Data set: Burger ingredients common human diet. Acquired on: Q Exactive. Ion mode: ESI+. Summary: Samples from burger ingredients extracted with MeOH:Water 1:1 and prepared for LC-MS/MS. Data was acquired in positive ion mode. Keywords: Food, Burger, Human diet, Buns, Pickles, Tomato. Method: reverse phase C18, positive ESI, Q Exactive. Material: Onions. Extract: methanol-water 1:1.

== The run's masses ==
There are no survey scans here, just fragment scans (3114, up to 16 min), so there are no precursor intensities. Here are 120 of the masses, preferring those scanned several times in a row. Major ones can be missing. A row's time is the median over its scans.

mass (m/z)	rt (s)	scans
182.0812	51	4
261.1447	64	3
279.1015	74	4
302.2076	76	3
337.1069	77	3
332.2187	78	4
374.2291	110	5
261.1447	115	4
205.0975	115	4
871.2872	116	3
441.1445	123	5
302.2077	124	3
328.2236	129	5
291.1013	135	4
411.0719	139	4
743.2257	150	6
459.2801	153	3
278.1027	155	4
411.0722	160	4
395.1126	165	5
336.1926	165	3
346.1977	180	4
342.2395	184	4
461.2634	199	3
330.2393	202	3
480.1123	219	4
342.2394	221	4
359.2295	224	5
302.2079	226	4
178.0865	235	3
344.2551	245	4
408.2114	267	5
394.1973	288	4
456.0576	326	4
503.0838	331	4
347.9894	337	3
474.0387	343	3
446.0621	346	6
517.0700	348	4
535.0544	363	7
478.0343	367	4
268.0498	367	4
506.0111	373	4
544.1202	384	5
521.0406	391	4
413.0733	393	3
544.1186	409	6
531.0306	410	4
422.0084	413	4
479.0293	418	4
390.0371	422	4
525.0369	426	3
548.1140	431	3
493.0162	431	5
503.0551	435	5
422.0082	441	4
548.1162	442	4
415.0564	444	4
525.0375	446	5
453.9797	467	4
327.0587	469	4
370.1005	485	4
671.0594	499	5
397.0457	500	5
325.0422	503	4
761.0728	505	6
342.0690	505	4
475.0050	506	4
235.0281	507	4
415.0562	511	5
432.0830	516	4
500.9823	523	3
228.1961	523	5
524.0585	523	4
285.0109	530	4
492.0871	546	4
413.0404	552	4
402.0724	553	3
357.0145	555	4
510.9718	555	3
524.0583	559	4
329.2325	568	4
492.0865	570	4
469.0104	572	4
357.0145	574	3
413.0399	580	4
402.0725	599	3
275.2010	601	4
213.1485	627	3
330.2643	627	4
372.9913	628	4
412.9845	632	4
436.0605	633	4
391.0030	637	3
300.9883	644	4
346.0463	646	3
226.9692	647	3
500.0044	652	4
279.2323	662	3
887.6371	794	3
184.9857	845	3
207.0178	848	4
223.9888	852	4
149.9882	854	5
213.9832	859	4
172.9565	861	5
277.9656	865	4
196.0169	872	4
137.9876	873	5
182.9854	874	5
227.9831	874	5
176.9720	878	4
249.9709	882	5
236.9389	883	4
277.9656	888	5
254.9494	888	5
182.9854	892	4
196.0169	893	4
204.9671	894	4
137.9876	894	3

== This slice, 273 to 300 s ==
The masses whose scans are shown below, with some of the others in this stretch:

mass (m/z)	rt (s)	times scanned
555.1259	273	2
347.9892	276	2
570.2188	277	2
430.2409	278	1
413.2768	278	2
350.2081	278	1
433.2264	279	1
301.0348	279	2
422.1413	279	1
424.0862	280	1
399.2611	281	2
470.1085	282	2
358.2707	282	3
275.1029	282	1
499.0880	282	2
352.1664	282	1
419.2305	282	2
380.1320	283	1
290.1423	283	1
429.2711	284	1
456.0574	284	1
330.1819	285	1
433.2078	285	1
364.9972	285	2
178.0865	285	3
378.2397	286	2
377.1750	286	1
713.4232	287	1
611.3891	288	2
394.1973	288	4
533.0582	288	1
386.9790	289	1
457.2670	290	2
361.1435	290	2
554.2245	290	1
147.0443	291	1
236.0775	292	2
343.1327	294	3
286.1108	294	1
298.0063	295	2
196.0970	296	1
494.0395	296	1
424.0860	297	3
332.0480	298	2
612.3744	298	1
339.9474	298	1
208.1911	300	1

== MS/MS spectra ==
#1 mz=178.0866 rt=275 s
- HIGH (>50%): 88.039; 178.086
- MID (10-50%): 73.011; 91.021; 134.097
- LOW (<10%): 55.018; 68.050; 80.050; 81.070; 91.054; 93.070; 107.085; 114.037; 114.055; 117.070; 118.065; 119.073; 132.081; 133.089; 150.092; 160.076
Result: Best ion formula, uncertain: C10H12NO2+. (p = 0.89).
Peak assignments: 178.086 C10H12NO2+ precursor | 160.076 C10H10NO+ | 150.092 C9H12NO+ | 134.097 C9H12N+ | 132.081 C9H10N+ | 118.065 C8H8N+ | 117.070 C9H9+ | 114.055 C5H8NO2+ | 107.085 C8H11+ | 88.039 C3H6NO2+ | 81.070 C6H9+ | 55.018 C3H3O+

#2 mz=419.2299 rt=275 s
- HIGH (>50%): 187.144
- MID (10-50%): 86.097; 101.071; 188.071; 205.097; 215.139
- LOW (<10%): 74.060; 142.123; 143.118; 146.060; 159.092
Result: C21H31N4O5+; most likely C21H30N4O5 as [M+H]+. No structure assigned. (p = 1.00). Likely class: Polypeptides.
Peak assignments: 215.139 C10H19N2O3+ | 205.097 C11H13N2O2+ | 188.071 C11H10NO2+ | 187.144 C9H19N2O2+ | 159.092 C10H11N2+ | 146.060 C9H8NO+ | 143.118 C7H15N2O+ | 142.123 C8H16NO+ | 101.071 C4H9N2O+ | 86.097 C5H12N+ | 74.060 C3H8NO+
Ranked candidates for C21H30N4O5 [M+H]+: CC(C)CC(NC(=O)C(N)C(C)O)C(=O)NC(Cc1c[nH]c2ccccc12)C(=O)O (0.06) | CCC(C)C(NC(=O)C(N)C(C)O)C(=O)NC(Cc1c[nH]c2ccccc12)C(=O)O (0.05) | something else (0.89)

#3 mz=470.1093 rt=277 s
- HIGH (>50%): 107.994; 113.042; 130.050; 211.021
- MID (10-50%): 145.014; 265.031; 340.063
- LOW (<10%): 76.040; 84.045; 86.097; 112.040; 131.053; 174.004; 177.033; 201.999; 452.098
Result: Low-mass fragments fit 130.050 C5H8NO3+, 86.097 C5H12N+, 84.045 C4H6NO+. Ranked ion formulas (unconfirmed): C24H24NO5S2+, score 0.32. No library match.

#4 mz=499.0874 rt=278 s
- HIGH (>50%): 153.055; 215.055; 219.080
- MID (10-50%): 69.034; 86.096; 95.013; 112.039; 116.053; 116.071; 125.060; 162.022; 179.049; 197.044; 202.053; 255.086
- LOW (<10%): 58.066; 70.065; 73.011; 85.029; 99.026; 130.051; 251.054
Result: Likely metal adduct ion. (p = 0.51)

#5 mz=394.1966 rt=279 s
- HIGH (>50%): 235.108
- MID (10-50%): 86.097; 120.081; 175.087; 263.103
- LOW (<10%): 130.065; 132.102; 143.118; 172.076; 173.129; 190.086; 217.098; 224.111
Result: C19H28N3O6+; most likely C19H27N3O6 as [M+H]+. No structure assigned. (p = 0.99). Likely class: Polypeptides.
Peak assignments: 263.103 C13H15N2O4+ | 235.108 C12H15N2O3+ | 217.098 C12H13N2O2+ | 190.086 C11H12NO2+ | 175.087 C10H11N2O+ | 173.129 C8H17N2O2+ | 172.076 C11H10NO+ | 132.102 C6H14NO2+ | 130.065 C9H8N+ | 120.081 C8H10N+ | 86.097 C5H12N+

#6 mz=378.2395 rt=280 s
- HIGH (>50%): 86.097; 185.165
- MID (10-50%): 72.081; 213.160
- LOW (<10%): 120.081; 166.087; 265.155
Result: C20H32N3O4+; most likely C20H31N3O4 as [M+H]+. No structure assigned. (p = 1.00). Likely class: Polypeptides.
Peak assignments: 265.155 C14H21N2O3+ | 213.160 C11H21N2O2+ | 185.165 C10H21N2O+ | 166.087 C9H12NO2+ | 120.081 C8H10N+ | 86.097 C5H12N+ | 72.081 C4H10N+
Ranked candidates for C20H31N3O4 [M+H]+: Ile-Val-Phe, CCC(C)C(N)C(=O)NC(C(=O)NC(Cc1ccccc1)C(=O)O)C(C)C (0.44) | Leu-Val-Phe, CC(C)CC(N)C(=O)NC(C(=O)NC(Cc1ccccc1)C(=O)O)C(C)C (0.04) | Val-Ile-Phe, CCC(C)C(NC(=O)C(N)C(C)C)C(=O)NC(Cc1ccccc1)C(=O)O (0.03) | something else (0.49)

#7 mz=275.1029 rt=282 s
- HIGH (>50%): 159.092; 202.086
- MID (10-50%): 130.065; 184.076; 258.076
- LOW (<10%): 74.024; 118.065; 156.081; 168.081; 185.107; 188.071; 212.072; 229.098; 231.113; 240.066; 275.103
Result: Formula only (level 4): C14H14N2O4, [M+H]+.
Peak assignments: 275.103 C14H15N2O4+ precursor | 258.076 C14H12NO4+ | 240.066 C14H10NO3+ | 229.098 C13H13N2O2+ | 202.086 C12H12NO2+ | 188.071 C11H10NO2+ | 184.076 C12H10NO+ | 168.081 C12H10N+ | 159.092 C10H11N2+ | 156.081 C11H10N+ | 130.065 C9H8N+ | 118.065 C8H8N+ | 74.024 C2H4NO2+

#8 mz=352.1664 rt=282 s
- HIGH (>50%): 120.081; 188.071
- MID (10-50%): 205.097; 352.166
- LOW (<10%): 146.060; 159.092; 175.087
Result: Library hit: H-phe-trp-oh; C20H21N3O3; [M+H]+; NC(Cc1ccccc1)C(=O)NC(Cc1c[nH]c2ccccc12)C(=O)O.
Peak assignments: 352.166 C20H22N3O3+ precursor | 205.097 C11H13N2O2+ | 188.071 C11H10NO2+ | 175.087 C10H11N2O+ | 159.092 C10H11N2+ tryptophan immonium | 146.060 C9H8NO+ | 120.081 C8H10N+ phenylalanine immonium

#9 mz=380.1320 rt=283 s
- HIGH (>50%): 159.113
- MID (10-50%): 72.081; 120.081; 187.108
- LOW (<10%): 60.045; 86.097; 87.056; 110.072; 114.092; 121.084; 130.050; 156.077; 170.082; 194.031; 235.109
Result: Low-mass fragments fit 159.113 C7H15N2O2+, 130.050 C5H8NO3+, 120.081 C8H10N+, 114.092 C6H12NO+, 110.072 C5H8N3+, 87.056 C3H7N2O+, 86.097 C5H12N+, 72.081 C4H10N+, 60.045 C2H6NO+. Ranked ion formulas (unconfirmed): C14H18N7O6+, score 0.15. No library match.

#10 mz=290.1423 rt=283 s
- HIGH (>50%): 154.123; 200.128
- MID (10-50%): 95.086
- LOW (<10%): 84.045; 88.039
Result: Formula C13H23NO4S ([M+H]+), rings plus double bonds: 3. No structure assigned.
Peak assignments: 200.128 C10H18NO3+ | 154.123 C9H16NO+ | 95.086 C7H11+ | 88.039 C3H6NO2+

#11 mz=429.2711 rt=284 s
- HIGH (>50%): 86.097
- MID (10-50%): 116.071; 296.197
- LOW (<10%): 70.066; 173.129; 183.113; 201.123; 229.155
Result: C20H37N4O6+; most likely C20H36N4O6 as [M+H]+. No structure assigned. (p = 0.98). Likely class: Polypeptides.
Peak assignments: 296.197 C15H26N3O3+ | 229.155 C11H21N2O3+ | 201.123 C9H17N2O3+ | 183.113 C9H15N2O2+ | 173.129 C8H17N2O2+ | 116.071 C5H10NO2+ | 86.097 C5H12N+

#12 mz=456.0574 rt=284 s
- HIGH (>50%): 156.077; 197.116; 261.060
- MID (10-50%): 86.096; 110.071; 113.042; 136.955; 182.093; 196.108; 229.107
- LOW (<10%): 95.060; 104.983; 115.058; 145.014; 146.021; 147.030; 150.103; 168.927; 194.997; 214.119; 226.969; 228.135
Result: Low-mass fragments fit 156.077 C6H10N3O2+, 150.103 C8H12N3+, 110.071 C5H8N3+, 95.060 C5H7N2+, 86.096 C5H12N+. Formula: undetermined. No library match.

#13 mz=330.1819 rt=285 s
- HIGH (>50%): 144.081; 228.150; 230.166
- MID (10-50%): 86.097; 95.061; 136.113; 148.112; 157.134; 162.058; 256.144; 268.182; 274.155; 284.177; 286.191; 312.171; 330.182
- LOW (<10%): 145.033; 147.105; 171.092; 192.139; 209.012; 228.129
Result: C18H24N3O3+; most likely C18H23N3O3 as [M+H]+. No structure assigned. (p = 0.82).
Peak assignments: 330.182 C18H24N3O3+ precursor | 312.171 C18H22N3O2+ | 286.191 C17H24N3O+ | 274.155 C15H20N3O2+ | 268.182 C17H22N3+ | 256.144 C15H18N3O+ | 230.166 C14H20N3+ | 228.150 C14H18N3+ | 192.139 C12H18NO+ | 171.092 C11H11N2+ | 157.134 C8H17N2O+ | 148.112 C10H14N+ | 144.081 C10H10N+ | 136.113 C9H14N+ | 95.061 C5H7N2+ | 86.097 C5H12N+

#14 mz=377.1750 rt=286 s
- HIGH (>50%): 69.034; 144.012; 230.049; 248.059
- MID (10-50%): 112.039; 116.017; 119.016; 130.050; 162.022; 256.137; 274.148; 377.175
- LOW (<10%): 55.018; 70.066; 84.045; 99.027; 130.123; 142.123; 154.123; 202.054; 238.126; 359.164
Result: Ranked ion formulas (unconfirmed): C16H29N2O6S+, score 0.53. Top candidate: [M+H]+ of C16H28N2O6S. If C16H29N2O6S+: peaks explained: 359.164 C16H27N2O5S+, 274.148 C13H24NO3S+, 256.137 C13H22NO2S+, 248.059 C9H14NO5S+, 238.126 C13H20NOS+, 230.049 C9H12NO4S+, 202.054 C8H12NO3S+, 154.123 C9H16NO+, 144.012 C5H6NO2S+, 142.123 C8H16NO+, 130.123 C7H16NO+, 130.050 C5H8NO3+, 119.016 C4H7O2S+, 116.017 C4H6NOS+, 112.039 C5H6NO2+, 99.027 C5H7S+, 84.045 C4H6NO+, 70.066 C4H8N+, 69.034 C4H5O+, 55.018 C3H3O+. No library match.

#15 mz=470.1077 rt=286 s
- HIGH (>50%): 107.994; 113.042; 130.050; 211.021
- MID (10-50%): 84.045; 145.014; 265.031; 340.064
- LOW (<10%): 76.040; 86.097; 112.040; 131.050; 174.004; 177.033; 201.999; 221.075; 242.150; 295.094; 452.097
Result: Low-mass fragments fit 130.050 C5H8NO3+, 86.097 C5H12N+, 84.045 C4H6NO+. Formula: undetermined. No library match.

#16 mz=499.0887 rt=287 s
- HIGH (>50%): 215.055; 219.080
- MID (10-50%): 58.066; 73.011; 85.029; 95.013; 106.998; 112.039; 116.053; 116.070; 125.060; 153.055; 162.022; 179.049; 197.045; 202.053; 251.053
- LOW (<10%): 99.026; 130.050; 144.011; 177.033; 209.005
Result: Likely metal adduct ion. (p = 0.51)

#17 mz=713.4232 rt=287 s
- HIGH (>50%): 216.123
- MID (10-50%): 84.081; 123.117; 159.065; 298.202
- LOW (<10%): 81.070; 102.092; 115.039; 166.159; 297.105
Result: Best ion formula, uncertain: C36H61N2O12+. (p = 0.67).
Peak assignments: 298.202 C16H28NO4+ | 216.123 C10H18NO4+ | 166.159 C11H20N+ | 159.065 C7H11O4+ | 123.117 C9H15+ | 115.039 C5H7O3+ | 102.092 C5H12NO+ | 84.081 C5H10N+ | 81.070 C6H9+

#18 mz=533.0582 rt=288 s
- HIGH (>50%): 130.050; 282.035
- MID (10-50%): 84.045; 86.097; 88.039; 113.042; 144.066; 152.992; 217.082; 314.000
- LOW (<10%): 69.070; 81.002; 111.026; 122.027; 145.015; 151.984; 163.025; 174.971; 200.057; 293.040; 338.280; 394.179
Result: Low-mass fragments fit 144.066 C6H10NO3+, 130.050 C5H8NO3+, 88.039 C3H6NO2+, 86.097 C5H12N+, 84.045 C4H6NO+, 69.070 C5H9+. Formula: undetermined. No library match.

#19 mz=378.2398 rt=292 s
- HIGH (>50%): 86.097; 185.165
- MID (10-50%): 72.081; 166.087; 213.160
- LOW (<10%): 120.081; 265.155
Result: C20H32N3O4+; most likely C20H31N3O4 as [M+H]+. No structure assigned. (p = 1.00). Likely class: Polypeptides.
Peak assignments: 265.155 C14H21N2O3+ | 213.160 C11H21N2O2+ | 185.165 C10H21N2O+ | 166.087 C9H12NO2+ | 120.081 C8H10N+ | 86.097 C5H12N+ | 72.081 C4H10N+
Ranked candidates for C20H31N3O4 [M+H]+: Ile-Val-Phe, CCC(C)C(N)C(=O)NC(C(=O)NC(Cc1ccccc1)C(=O)O)C(C)C (0.44) | Leu-Val-Phe, CC(C)CC(N)C(=O)NC(C(=O)NC(Cc1ccccc1)C(=O)O)C(C)C (0.04) | Val-Ile-Phe, CCC(C)C(NC(=O)C(N)C(C)C)C(=O)NC(Cc1ccccc1)C(=O)O (0.03) | something else (0.49)

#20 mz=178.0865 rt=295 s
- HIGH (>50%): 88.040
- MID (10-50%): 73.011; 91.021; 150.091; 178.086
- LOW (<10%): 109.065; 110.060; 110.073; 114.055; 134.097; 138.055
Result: Best ion formula, uncertain: C10H12NO2+. (p = 0.89).
Peak assignments: 178.086 C10H12NO2+ precursor | 150.091 C9H12NO+ | 138.055 C7H8NO2+ | 114.055 C5H8NO2+ | 110.060 C6H8NO+ | 109.065 C7H9O+ | 88.040 C3H6NO2+

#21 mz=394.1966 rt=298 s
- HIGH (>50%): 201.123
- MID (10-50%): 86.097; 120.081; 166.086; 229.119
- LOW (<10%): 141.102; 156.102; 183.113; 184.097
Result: [M+H]+ of C19H27N3O6; a weak lead is Asp-Ile-Phe, CCC(C)C(NC(=O)C(N)CC(=O)O)C(=O)NC(Cc1ccccc1)C(=O)O or something close to it. (p = 0.52). Likely class: Polypeptides.
Peak assignments: 229.119 C10H17N2O4+ | 201.123 C9H17N2O3+ | 183.113 C9H15N2O2+ | 166.086 C9H12NO2+ | 156.102 C8H14NO2+ | 141.102 C7H13N2O+ | 120.081 C8H10N+ | 86.097 C5H12N+

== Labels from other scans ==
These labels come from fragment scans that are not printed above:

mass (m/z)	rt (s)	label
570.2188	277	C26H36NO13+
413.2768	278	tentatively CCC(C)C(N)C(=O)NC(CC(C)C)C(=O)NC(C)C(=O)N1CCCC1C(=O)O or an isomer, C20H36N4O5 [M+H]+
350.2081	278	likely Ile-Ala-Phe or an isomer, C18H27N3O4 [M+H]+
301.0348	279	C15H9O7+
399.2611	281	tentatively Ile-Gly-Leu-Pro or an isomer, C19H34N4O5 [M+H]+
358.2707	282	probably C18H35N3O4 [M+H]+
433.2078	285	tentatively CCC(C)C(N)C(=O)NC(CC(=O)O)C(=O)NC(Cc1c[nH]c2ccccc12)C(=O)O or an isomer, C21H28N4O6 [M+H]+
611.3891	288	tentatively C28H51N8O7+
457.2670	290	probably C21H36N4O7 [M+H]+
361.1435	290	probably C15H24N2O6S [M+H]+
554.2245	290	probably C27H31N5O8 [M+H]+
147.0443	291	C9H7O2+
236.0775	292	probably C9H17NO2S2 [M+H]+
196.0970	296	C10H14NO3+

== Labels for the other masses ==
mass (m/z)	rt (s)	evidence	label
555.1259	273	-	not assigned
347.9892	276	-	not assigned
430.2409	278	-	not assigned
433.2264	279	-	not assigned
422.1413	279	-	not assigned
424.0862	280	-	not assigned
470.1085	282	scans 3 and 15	not assigned
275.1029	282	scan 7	probably C14H14N2O4 [M+H]+
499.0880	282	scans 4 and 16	probably a metal adduct ion
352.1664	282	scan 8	putatively H-phe-trp-oh, C20H21N3O3 [M+H]+
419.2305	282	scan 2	probably C21H30N4O5 [M+H]+
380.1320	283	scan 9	not assigned
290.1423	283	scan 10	probably C13H23NO4S [M+H]+
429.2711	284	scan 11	probably C20H36N4O6 [M+H]+
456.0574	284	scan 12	not assigned
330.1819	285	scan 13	probably C18H23N3O3 [M+H]+
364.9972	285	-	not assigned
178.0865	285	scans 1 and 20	tentatively C10H12NO2+
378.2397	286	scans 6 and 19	probably C20H31N3O4 [M+H]+
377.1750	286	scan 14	not assigned
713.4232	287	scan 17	tentatively C36H61N2O12+
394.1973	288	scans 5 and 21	tentatively Asp-Ile-Phe or an isomer, C19H27N3O6 [M+H]+
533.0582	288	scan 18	not assigned
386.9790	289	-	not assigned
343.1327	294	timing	probably [M+H-H2O]+ of the molecule that gives 361.1435 (C15H24N2O6S)
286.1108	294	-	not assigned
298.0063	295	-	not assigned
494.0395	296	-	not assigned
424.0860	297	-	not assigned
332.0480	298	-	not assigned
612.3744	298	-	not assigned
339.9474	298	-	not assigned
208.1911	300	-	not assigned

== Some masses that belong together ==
- At 290 s, 2 masses probably come from one molecule, C15H24N2O6S: 361.1435 [M+H]+ and 343.1327 [M+H-H2O]+.